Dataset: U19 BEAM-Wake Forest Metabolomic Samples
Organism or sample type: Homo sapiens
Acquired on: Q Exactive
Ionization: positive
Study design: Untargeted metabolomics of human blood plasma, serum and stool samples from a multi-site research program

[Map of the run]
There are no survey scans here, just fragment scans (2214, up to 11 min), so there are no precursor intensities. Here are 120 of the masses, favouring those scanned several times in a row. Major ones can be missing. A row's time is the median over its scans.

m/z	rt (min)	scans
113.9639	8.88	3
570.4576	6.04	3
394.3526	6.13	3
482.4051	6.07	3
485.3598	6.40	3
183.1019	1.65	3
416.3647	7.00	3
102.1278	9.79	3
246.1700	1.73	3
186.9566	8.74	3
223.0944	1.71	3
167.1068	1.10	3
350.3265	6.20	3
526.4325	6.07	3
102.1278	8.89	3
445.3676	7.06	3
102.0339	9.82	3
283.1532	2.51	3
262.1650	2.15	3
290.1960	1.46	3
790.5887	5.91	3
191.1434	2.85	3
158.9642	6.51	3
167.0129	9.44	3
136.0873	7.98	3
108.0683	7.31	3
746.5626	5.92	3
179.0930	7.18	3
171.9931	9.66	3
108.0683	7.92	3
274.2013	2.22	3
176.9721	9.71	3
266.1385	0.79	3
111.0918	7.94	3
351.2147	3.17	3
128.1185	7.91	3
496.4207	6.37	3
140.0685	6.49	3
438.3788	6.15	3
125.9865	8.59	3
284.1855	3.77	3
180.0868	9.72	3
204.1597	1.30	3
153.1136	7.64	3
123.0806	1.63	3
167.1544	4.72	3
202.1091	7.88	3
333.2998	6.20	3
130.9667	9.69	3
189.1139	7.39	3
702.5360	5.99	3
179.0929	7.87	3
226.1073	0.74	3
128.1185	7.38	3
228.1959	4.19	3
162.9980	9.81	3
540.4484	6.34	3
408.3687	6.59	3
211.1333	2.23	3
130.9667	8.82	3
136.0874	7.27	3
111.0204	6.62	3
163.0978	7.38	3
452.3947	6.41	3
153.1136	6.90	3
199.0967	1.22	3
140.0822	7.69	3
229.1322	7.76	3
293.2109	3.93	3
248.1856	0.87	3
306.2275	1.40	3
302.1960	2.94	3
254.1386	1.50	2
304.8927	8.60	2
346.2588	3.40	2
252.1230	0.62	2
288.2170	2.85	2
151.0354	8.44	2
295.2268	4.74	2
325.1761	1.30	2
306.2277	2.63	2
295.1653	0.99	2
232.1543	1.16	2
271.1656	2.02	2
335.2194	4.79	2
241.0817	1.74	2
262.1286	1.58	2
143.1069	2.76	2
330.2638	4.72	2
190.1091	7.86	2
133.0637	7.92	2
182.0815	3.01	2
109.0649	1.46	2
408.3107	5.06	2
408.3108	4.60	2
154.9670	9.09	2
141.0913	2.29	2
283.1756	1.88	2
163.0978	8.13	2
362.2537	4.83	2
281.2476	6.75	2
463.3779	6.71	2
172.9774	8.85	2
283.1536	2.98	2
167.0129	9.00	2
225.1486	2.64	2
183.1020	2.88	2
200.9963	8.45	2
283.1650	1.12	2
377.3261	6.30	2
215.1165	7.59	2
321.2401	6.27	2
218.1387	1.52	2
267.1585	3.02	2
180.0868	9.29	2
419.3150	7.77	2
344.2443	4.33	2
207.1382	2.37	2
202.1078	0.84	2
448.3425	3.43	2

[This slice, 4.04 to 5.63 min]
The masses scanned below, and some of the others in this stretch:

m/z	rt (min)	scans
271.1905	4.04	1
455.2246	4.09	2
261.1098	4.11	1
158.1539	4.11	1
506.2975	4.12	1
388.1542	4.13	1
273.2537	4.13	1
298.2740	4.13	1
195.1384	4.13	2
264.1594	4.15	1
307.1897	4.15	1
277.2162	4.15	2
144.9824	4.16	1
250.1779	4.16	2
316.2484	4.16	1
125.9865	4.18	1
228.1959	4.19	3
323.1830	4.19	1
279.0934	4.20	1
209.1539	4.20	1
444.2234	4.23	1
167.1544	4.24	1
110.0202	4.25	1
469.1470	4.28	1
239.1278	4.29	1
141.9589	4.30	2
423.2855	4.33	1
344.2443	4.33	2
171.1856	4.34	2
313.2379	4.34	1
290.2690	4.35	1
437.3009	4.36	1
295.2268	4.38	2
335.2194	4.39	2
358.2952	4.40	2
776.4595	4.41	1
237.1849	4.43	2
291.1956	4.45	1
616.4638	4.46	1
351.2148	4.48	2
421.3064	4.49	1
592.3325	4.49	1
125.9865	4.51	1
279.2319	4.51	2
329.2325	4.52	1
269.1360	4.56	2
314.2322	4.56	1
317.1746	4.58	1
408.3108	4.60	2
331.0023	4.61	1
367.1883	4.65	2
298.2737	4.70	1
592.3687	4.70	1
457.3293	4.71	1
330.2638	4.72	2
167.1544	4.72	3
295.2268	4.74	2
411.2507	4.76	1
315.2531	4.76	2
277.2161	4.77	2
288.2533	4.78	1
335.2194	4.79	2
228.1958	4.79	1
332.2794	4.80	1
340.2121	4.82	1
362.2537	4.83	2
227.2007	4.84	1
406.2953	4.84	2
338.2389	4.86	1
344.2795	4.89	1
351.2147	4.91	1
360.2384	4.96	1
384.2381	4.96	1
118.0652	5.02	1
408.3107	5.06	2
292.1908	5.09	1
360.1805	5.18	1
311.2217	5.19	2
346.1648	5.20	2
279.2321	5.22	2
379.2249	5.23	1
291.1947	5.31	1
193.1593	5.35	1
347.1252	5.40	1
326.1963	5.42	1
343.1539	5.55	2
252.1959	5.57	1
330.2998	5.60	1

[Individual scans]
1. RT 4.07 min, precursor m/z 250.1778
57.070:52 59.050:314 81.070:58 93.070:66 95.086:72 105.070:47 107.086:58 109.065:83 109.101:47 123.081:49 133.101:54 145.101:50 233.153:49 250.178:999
[M+Na]+ of C13H25NO2; a weak lead is 13-aminotridec-8-enoic acid, NCCCCC=CCCCCCCC(=O)O or something close to it. Estimated probability 0.62. Class: Fatty Acyls. Another ion of the same compound would help confirm this.
Assigned peaks:
- 250.178 precursor
- 145.101 C11H13+
- 133.101 C10H13+
- 123.081 C8H11O+
- 109.101 C8H13+
- 109.065 C7H9O+
- 107.086 C8H11+
- 105.070 C8H9+
- 95.086 C7H11+
- 93.070 C7H9+
- 81.070 C6H9+
- 59.050 C3H7O+
- 57.070 C4H9+

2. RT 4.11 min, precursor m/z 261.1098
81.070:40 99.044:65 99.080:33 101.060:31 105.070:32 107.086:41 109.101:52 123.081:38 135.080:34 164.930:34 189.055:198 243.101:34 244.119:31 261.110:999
Likely formula C13H18O4 ([M+Na]+, ion C13H18NaO4+). Estimated probability 0.92. Class: Benzene and substituted derivatives. Another ion of the same compound would help confirm this.
Assigned peaks:
- 261.110 precursor
- 135.080 C9H11O+
- 123.081 C8H11O+
- 109.101 C8H13+
- 107.086 C8H11+
- 105.070 C8H9+
- 101.060 C5H9O2+
- 99.080 C6H11O+
- 99.044 C5H7O2+
- 81.070 C6H9+

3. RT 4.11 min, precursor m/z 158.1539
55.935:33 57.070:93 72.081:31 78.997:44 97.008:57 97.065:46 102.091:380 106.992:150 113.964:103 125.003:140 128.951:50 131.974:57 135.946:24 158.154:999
Ion formula C9H20NO+; adduct and structure open.

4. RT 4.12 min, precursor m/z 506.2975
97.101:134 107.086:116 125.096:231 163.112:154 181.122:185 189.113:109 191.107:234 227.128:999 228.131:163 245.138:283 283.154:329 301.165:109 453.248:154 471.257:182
Likely formula C24H40O10 ([M+NH4]+, ion C24H44NO10+). Estimated probability 0.87.
Assigned peaks:
- 453.248 C24H37O8+ loss of 2 H2O + NH3
- 301.165 C15H25O6+
- 283.154 C15H23O5+
- 245.138 C12H21O5+
- 227.128 C12H19O4+
- 191.107 C12H15O2+
- 189.113 C9H17O4+
- 181.122 C11H17O2+
- 163.112 C11H15O+
- 125.096 C8H13O+
- 107.086 C8H11+
- 97.101 C7H13+

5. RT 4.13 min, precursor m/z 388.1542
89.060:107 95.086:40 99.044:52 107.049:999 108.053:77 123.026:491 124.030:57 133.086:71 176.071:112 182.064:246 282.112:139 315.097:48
By mass alone: 133.086 C6H13O3+, 107.049 C7H7O+, 99.044 C5H7O2+, 89.060 C4H9O2+. No formula scored well. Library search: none.

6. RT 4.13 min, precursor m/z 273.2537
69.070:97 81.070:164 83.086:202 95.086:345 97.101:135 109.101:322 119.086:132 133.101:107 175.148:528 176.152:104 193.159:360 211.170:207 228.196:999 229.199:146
Best ion formula, uncertain: C15H33N2O2+. This spectrum alone may not be enough to confirm it. Estimated probability 0.76.
Assigned peaks:
- 228.196 C13H26NO2+ loss of C2H7N
- 133.101 C10H13+
- 119.086 C9H11+
- 109.101 C8H13+
- 97.101 C7H13+
- 95.086 C7H11+
- 83.086 C6H11+
- 81.070 C6H9+
- 69.070 C5H9+

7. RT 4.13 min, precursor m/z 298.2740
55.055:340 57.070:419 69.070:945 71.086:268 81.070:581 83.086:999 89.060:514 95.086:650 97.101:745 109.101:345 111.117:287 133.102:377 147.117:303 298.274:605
Ion formula C18H36NO2+; adduct and structure open. Estimated probability 1.00.
Assigned peaks:
- 298.274 precursor
- 147.117 C11H15+
- 133.102 C10H13+
- 111.117 C8H15+
- 109.101 C8H13+
- 97.101 C7H13+
- 95.086 C7H11+
- 83.086 C6H11+
- 81.070 C6H9+
- 71.086 C5H11+
- 69.070 C5H9+
- 57.070 C4H9+
- 55.055 C4H7+

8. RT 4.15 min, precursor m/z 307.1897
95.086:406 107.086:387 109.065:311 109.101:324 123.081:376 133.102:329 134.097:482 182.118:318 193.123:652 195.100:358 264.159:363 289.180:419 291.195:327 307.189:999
Precursor loses H2O to 289.180. By mass alone: 134.097 C9H12N+, 133.102 C10H13+, 123.081 C8H11O+, 109.101 C8H13+, 109.065 C7H9O+, 107.086 C8H11+, 95.086 C7H11+. No formula scored well. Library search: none.

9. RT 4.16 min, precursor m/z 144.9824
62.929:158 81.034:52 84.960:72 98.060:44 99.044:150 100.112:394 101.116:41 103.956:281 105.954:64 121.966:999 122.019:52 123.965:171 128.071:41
Likely inorganic or metal-containing ion. A better scan would help confirm this. Estimated probability 0.78.

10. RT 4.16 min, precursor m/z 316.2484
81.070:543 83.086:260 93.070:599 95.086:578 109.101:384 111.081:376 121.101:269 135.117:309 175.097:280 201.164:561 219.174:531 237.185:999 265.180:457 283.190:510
Likely formula C17H30O4 ([M+NH4]+, ion C17H34NO4+). Estimated probability 0.86.
Assigned peaks:
- 237.185 C15H25O2+
- 219.174 C15H23O+
- 201.164 C15H21+
- 175.097 C8H15O4+
- 135.117 C10H15+
- 121.101 C9H13+
- 111.081 C7H11O+
- 109.101 C8H13+
- 95.086 C7H11+
- 93.070 C7H9+
- 83.086 C6H11+
- 81.070 C6H9+

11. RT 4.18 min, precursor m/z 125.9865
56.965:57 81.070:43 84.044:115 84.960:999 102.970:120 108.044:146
Likely calcium adduct ion: CaC3H4NO2+. Estimated probability 0.65.

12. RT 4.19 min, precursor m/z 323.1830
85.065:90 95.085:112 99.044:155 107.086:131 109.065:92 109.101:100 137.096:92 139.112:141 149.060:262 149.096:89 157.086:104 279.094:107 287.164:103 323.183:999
Best ion formula, uncertain: C16H28NaO5+. Another ion of the same compound would help confirm this. Estimated probability 0.72.
Assigned peaks:
- 323.183 precursor
- 157.086 C8H13O3+
- 149.096 C10H13O+
- 149.060 C9H9O2+
- 139.112 C9H15O+
- 137.096 C9H13O+
- 109.101 C8H13+
- 109.065 C7H9O+
- 107.086 C8H11+
- 99.044 C5H7O2+
- 95.085 C7H11+
- 85.065 C5H9O+

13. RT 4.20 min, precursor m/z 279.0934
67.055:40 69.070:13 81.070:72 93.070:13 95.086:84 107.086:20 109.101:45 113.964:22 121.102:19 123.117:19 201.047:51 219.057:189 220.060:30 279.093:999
Ion formula C18H16OP+; adduct and structure open.

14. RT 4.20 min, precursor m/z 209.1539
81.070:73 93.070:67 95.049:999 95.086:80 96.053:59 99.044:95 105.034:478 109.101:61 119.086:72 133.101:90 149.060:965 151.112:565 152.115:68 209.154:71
Best ion formula, uncertain: C13H21O2+. Estimated probability 0.66.
Assigned peaks:
- 209.154 precursor
- 151.112 C10H15O+ loss of C3H6O
- 133.101 C10H13+ loss of C3H8O2
- 119.086 C9H11+ loss of C4H10O2
- 109.101 C8H13+
- 105.034 C7H5O+
- 99.044 C5H7O2+
- 95.086 C7H11+
- 95.049 C6H7O+
- 93.070 C7H9+
- 81.070 C6H9+

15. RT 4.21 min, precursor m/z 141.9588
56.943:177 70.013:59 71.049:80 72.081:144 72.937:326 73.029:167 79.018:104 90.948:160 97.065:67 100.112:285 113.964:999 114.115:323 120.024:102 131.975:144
Likely inorganic or metal-containing ion. Estimated probability 0.80.

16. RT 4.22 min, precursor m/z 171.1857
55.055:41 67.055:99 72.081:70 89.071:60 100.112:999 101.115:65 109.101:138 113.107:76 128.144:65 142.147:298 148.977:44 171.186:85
Likely formula C10H22N2 ([M+H]+, ion C10H23N2+). Estimated probability 0.87.
Assigned peaks:
- 171.186 precursor
- 128.144 C8H18N+ loss of C2H5N
- 113.107 C6H13N2+ loss of C4H10
- 100.112 C6H14N+ loss of C4H9N
- 72.081 C4H10N+ loss of C6H13N
- 67.055 C5H7+
- 55.055 C4H7+
Structure candidates for C10H22N2 [M+H]+, most likely first:
- N,N,N',N'-tetraethylethene-1,2-diamine, CCN(C=CN(CC)CC)CC: 17%
- something else: 83%

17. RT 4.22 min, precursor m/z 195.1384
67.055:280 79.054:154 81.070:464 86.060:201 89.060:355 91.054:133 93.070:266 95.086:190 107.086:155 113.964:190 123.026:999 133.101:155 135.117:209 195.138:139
Ion formula C12H19O2+; adduct and structure open. Estimated probability 1.00.
Assigned peaks:
- 195.138 precursor
- 135.117 C10H15+ loss of C2H4O2
- 133.101 C10H13+ loss of C2H6O2
- 107.086 C8H11+ loss of C4H8O2
- 95.086 C7H11+
- 93.070 C7H9+
- 91.054 C7H7+
- 81.070 C6H9+
- 79.054 C6H7+
- 67.055 C5H7+

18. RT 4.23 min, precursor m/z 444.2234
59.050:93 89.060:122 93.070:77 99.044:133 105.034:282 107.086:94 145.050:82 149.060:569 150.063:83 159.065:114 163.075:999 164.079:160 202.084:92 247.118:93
Likely formula C21H30O9 ([M+NH4]+, ion C21H34NO9+). Estimated probability 0.89. Class: Benzene and substituted derivatives.
Assigned peaks:
- 247.118 C11H19O6+
- 163.075 C10H11O2+
- 159.065 C7H11O4+
- 149.060 C9H9O2+
- 145.050 C6H9O4+
- 107.086 C8H11+
- 105.034 C7H5O+
- 99.044 C5H7O2+
- 93.070 C7H9+
- 89.060 C4H9O2+
- 59.050 C3H7O+

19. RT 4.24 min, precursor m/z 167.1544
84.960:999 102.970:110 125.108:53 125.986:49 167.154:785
Best ion formula, uncertain: C10H19N2+. This spectrum alone may not be enough to confirm it. Some main peaks are unassigned, so the spectrum may be mixed.

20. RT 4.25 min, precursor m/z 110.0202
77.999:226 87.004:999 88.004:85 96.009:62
Likely inorganic or metal-containing ion. A better scan would help confirm this. Estimated probability 0.89.

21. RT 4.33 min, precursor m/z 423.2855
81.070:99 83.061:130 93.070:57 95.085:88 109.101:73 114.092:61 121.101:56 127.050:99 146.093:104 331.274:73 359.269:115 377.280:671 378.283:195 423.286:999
Likely formula C23H38N2O5 ([M+H]+, ion C23H39N2O5+). Estimated probability 0.85.
Assigned peaks:
- 423.286 precursor
- 377.280 C22H37N2O3+ loss of CH2O2
- 359.269 C22H35N2O2+ loss of CH2O2 + H2O
- 331.274 C21H35N2O+ loss of C2H4O4
- 127.050 C5H7N2O2+
- 121.101 C9H13+
- 114.092 C6H12NO+
- 109.101 C8H13+
- 95.085 C7H11+
- 93.070 C7H9+
- 83.061 C4H7N2+
- 81.070 C6H9+

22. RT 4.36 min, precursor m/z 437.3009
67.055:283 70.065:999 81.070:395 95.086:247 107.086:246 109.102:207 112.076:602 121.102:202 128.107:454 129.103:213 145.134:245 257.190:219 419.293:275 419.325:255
Best ion formula, uncertain: C24H41N2O5+. Estimated probability 0.77.
Assigned peaks:
- 257.190 C18H25O+
- 145.134 C7H17N2O+
- 129.103 C6H13N2O+
- 128.107 C7H14NO+
- 121.102 C9H13+
- 112.076 C6H10NO+
- 109.102 C8H13+
- 107.086 C8H11+
- 95.086 C7H11+
- 81.070 C6H9+
- 70.065 C4H8N+
- 67.055 C5H7+

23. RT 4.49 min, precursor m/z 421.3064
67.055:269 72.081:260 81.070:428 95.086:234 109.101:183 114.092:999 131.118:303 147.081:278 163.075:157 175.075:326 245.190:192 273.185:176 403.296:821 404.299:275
Likely formula C24H40N2O4 ([M+H]+, ion C24H41N2O4+). Estimated probability 0.82.
Assigned peaks:
- 403.296 C24H39N2O3+ loss of H2O
- 273.185 C18H25O2+
- 245.190 C17H25O+
- 175.075 C11H11O2+
- 163.075 C10H11O2+
- 147.081 C10H11O+
- 131.118 C6H15N2O+
- 114.092 C6H12NO+
- 109.101 C8H13+
- 95.086 C7H11+
- 81.070 C6H9+
- 72.081 C4H10N+
- 67.055 C5H7+

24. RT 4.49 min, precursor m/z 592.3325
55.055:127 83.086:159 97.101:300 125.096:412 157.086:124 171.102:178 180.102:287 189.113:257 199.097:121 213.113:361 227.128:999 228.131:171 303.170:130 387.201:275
Ion formula C28H50NO12+; adduct and structure open. Estimated probability 0.98.
Assigned peaks:
- 387.201 C19H31O8+
- 227.128 C12H19O4+
- 213.113 C11H17O4+
- 199.097 C10H15O4+
- 189.113 C9H17O4+
- 180.102 C10H14NO2+
- 171.102 C9H15O3+
- 157.086 C8H13O3+
- 125.096 C8H13O+
- 97.101 C7H13+
- 83.086 C6H11+
- 55.055 C4H7+

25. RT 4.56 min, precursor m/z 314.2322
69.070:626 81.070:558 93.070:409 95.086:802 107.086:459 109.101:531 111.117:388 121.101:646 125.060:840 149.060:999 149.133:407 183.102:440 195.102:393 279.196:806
Best ion formula, uncertain: C17H32NO4+. Estimated probability 0.81.
Assigned peaks:
- 279.196 C17H27O3+ loss of H2O + NH3
- 183.102 C10H15O3+
- 149.133 C11H17+
- 149.060 C9H9O2+
- 125.060 C7H9O2+
- 121.101 C9H13+
- 111.117 C8H15+
- 109.101 C8H13+
- 107.086 C8H11+
- 95.086 C7H11+
- 93.070 C7H9+
- 81.070 C6H9+
- 69.070 C5H9+

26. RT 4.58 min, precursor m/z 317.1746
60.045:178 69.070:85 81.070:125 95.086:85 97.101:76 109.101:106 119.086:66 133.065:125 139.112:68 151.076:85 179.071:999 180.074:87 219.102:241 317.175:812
Ion formula C19H25O4+; adduct and structure open. Estimated probability 0.99.
Assigned peaks:
- 317.175 precursor
- 219.102 C13H15O3+ loss of C6H10O
- 179.071 C10H11O3+
- 151.076 C9H11O2+
- 139.112 C9H15O+
- 133.065 C9H9O+
- 119.086 C9H11+
- 109.101 C8H13+
- 97.101 C7H13+
- 95.086 C7H11+
- 81.070 C6H9+
- 69.070 C5H9+

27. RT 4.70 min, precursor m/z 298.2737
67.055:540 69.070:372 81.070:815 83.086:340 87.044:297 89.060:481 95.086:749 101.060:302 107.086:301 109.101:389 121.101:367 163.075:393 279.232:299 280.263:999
Ion formula C18H36NO2+; adduct and structure open. Estimated probability 0.97.
Assigned peaks:
- 280.263 C18H34NO+ loss of H2O
- 121.101 C9H13+
- 109.101 C8H13+
- 107.086 C8H11+
- 101.060 C5H9O2+
- 95.086 C7H11+
- 87.044 C4H7O2+
- 83.086 C6H11+
- 81.070 C6H9+
- 69.070 C5H9+
- 67.055 C5H7+

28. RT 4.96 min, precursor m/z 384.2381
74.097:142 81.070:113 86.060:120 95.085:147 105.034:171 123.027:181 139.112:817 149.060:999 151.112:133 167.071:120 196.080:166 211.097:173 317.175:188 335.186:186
Best ion formula, uncertain: C20H34NO6+. Estimated probability 0.81.
Assigned peaks:
- 335.186 C19H27O5+
- 317.175 C19H25O4+
- 211.097 C11H15O4+
- 167.071 C9H11O3+
- 151.112 C10H15O+
- 149.060 C9H9O2+
- 139.112 C9H15O+
- 105.034 C7H5O+
- 95.085 C7H11+
- 81.070 C6H9+

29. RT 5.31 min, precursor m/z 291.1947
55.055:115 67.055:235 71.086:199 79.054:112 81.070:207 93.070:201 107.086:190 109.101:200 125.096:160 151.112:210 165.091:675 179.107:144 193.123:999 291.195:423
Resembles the [M+H-H2O]+ spectrum of FA 18:3;O (m/z 277.2162); the precursor differs by +O -H2. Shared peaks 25, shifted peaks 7. That gives C18H27O3+. Treat the relationship as a lead only.
Assigned peaks:
- 291.195 precursor
- 193.123 C12H17O2+ loss of C6H10O
- 179.107 C11H15O2+
- 165.091 C10H13O2+
- 151.112 C10H15O+
- 109.101 C8H13+
- 107.086 C8H11+
- 93.070 C7H9+
- 81.070 C6H9+
- 79.054 C6H7+
- 71.086 C5H11+
- 67.055 C5H7+
- 55.055 C4H7+

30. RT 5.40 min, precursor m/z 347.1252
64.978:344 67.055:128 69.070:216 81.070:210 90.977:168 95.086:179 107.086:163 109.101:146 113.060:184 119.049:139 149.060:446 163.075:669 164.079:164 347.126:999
Ion formula C20H20NaO4+; adduct and structure open. Another ion of the same compound would help confirm this. Estimated probability 0.96.
Assigned peaks:
- 347.126 precursor
- 163.075 C10H11O2+
- 149.060 C9H9O2+
- 119.049 C8H7O+
- 113.060 C6H9O2+
- 109.101 C8H13+
- 107.086 C8H11+
- 95.086 C7H11+
- 81.070 C6H9+
- 69.070 C5H9+
- 67.055 C5H7+

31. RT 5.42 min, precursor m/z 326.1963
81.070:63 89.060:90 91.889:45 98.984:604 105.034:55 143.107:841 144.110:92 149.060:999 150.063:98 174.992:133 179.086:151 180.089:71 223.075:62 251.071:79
Likely formula C17H24O5 ([M+NH4]+, ion C17H28NO5+). Estimated probability 0.99. Class: Benzene and substituted derivatives.
Assigned peaks:
- 179.086 C14H11+
- 149.060 C9H9O2+
- 143.107 C8H15O2+
- 105.034 C7H5O+
- 81.070 C6H9+
Structure candidates for C17H24O5 [M+NH4]+, most likely first:
- 2-(2-hexanoyloxyethoxy)ethyl benzoate, CCCCCC(=O)OCCOCCOC(=O)c1ccccc1: 35%
- 2-[2-(2,2-dimethylbutanoyloxy)ethoxy]ethyl benzoate, CCC(C)(C)C(=O)OCCOCCOC(=O)c1ccccc1: 8%
- something else: 57%

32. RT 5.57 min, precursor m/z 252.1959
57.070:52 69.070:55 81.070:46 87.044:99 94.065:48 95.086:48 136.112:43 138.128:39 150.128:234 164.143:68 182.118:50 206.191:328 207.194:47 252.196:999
Ion formula C15H26NO2+; adduct and structure open. Estimated probability 1.00.
Assigned peaks:
- 252.196 precursor
- 206.191 C14H24N+ loss of CH2O2
- 182.118 C10H16NO2+ loss of C5H10
- 164.143 C11H18N+ loss of C4H8O2
- 150.128 C10H16N+
- 138.128 C9H16N+
- 136.112 C9H14N+
- 95.086 C7H11+
- 94.065 C6H8N+
- 87.044 C4H7O2+
- 81.070 C6H9+
- 69.070 C5H9+
- 57.070 C4H9+

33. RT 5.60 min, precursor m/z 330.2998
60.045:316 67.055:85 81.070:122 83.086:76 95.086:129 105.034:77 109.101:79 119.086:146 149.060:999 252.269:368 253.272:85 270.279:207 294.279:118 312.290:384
Ion formula C19H40NO3+; adduct and structure open. Estimated probability 0.98.
Assigned peaks:
- 312.290 C19H38NO2+ loss of H2O
- 294.279 C19H36NO+ loss of 2 H2O
- 270.279 C17H36NO+ loss of C2H4O2
- 252.269 C17H34N+ loss of C2H6O3
- 119.086 C9H11+
- 109.101 C8H13+
- 95.086 C7H11+
- 83.086 C6H11+
- 81.070 C6H9+
- 67.055 C5H7+
- 60.045 C2H6NO+

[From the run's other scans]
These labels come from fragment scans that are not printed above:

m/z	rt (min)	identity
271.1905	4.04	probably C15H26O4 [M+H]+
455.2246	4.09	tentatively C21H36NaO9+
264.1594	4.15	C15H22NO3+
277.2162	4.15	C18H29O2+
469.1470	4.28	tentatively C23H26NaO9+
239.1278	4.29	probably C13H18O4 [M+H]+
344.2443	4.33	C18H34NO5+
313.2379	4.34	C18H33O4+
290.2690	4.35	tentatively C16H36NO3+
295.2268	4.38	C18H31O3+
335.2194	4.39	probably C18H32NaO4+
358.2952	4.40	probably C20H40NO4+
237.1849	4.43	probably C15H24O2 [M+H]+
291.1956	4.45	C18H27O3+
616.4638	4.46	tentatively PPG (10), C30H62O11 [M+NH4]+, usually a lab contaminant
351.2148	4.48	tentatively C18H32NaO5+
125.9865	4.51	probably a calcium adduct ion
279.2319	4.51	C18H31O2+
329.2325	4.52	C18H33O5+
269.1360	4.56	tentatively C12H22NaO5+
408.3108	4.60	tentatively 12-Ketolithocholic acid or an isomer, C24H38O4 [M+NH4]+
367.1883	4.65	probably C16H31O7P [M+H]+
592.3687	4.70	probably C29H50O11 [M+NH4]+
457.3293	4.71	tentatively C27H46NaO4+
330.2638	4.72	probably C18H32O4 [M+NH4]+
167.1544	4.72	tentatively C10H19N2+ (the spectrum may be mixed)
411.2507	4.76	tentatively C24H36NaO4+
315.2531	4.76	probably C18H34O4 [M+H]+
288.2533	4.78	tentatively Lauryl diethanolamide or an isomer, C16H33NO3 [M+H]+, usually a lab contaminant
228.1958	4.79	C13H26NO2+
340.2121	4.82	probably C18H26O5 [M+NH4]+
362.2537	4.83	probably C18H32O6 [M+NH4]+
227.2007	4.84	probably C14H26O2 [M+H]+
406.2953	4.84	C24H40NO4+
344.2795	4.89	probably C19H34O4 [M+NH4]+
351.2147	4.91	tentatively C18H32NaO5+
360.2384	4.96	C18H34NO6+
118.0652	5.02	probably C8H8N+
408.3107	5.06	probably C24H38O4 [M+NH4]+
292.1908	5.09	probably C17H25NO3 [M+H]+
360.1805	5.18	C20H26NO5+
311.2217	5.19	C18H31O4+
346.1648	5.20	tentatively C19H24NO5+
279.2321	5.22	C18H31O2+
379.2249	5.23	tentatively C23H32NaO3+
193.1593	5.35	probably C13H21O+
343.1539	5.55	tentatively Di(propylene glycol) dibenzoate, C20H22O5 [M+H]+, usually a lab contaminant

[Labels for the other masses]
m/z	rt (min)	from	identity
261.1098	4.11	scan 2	probably C13H18O4 [M+Na]+
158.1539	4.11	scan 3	probably C9H20NO+
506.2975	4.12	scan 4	probably C24H40O10 [M+NH4]+
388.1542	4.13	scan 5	unknown
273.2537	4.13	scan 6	tentatively C15H33N2O2+
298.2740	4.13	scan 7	C18H36NO2+
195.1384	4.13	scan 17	C12H19O2+
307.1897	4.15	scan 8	unknown
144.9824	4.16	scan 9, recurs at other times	probably an inorganic or metal-containing ion (perhaps background, or a peak's tail)
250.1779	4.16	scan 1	tentatively 13-aminotridec-8-enoic acid or an isomer, C13H25NO2 [M+Na]+
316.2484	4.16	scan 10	probably C17H30O4 [M+NH4]+
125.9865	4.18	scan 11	probably a calcium adduct ion
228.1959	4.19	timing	probably [M+H]+ of the molecule that gives 250.1779 (tentatively 13-aminotridec-8-enoic acid or an isomer)
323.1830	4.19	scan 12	tentatively C16H28NaO5+
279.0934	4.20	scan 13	probably C18H16OP+
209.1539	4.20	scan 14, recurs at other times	tentatively C13H21O2+ (perhaps background, or a peak's tail)
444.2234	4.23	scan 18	probably C21H30O9 [M+NH4]+
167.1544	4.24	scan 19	tentatively C10H19N2+ (the spectrum may be mixed)
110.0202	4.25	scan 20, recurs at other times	probably an inorganic or metal-containing ion (perhaps background, or a peak's tail)
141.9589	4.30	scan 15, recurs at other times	probably an inorganic or metal-containing ion (perhaps background, or a peak's tail)
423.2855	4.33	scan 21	probably C23H38N2O5 [M+H]+
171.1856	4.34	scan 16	probably C10H22N2 [M+H]+
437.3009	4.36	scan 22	tentatively C24H41N2O5+
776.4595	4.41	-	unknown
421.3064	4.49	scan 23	probably C24H40N2O4 [M+H]+
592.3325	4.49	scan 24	C28H50NO12+
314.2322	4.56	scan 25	tentatively C17H32NO4+
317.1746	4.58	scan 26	C19H25O4+
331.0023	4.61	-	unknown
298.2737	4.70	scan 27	C18H36NO2+
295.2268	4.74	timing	probably [M+H-H2O]+ of the molecule that gives 330.2638 (C18H32O4)
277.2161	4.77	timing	probably [M+H-2H2O]+ of the molecule that gives 330.2638 (C18H32O4)
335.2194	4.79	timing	probably [M+Na]+ of the molecule that gives 330.2638 (C18H32O4)
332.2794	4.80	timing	probably [M+NH4]+ of the molecule that gives 315.2531 (C18H34O4)
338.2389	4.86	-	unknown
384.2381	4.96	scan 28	tentatively C20H34NO6+
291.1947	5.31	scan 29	C18H27O3+
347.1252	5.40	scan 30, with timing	probably C20H20NaO4+, though it may just be [M+K]+ of the molecule that gives 326.1963 (C17H24O5)
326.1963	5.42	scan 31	probably C17H24O5 [M+NH4]+
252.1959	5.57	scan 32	C15H26NO2+
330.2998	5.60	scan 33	C19H40NO3+

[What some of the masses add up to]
- At 4.16 min, 2 masses probably come from one molecule, tentatively 13-aminotridec-8-enoic acid or an isomer (C13H25NO2): 250.1779 [M+Na]+ and 228.1959 [M+H]+.
- At 4.72 min, 4 masses probably come from one molecule, C18H32O4: 330.2638 [M+NH4]+, 335.2194 [M+Na]+, 295.2268 [M+H-H2O]+ and 277.2161 [M+H-2H2O]+.
- At 4.76 min, 2 masses probably come from one molecule, C18H34O4: 315.2531 [M+H]+ and 332.2794 [M+NH4]+.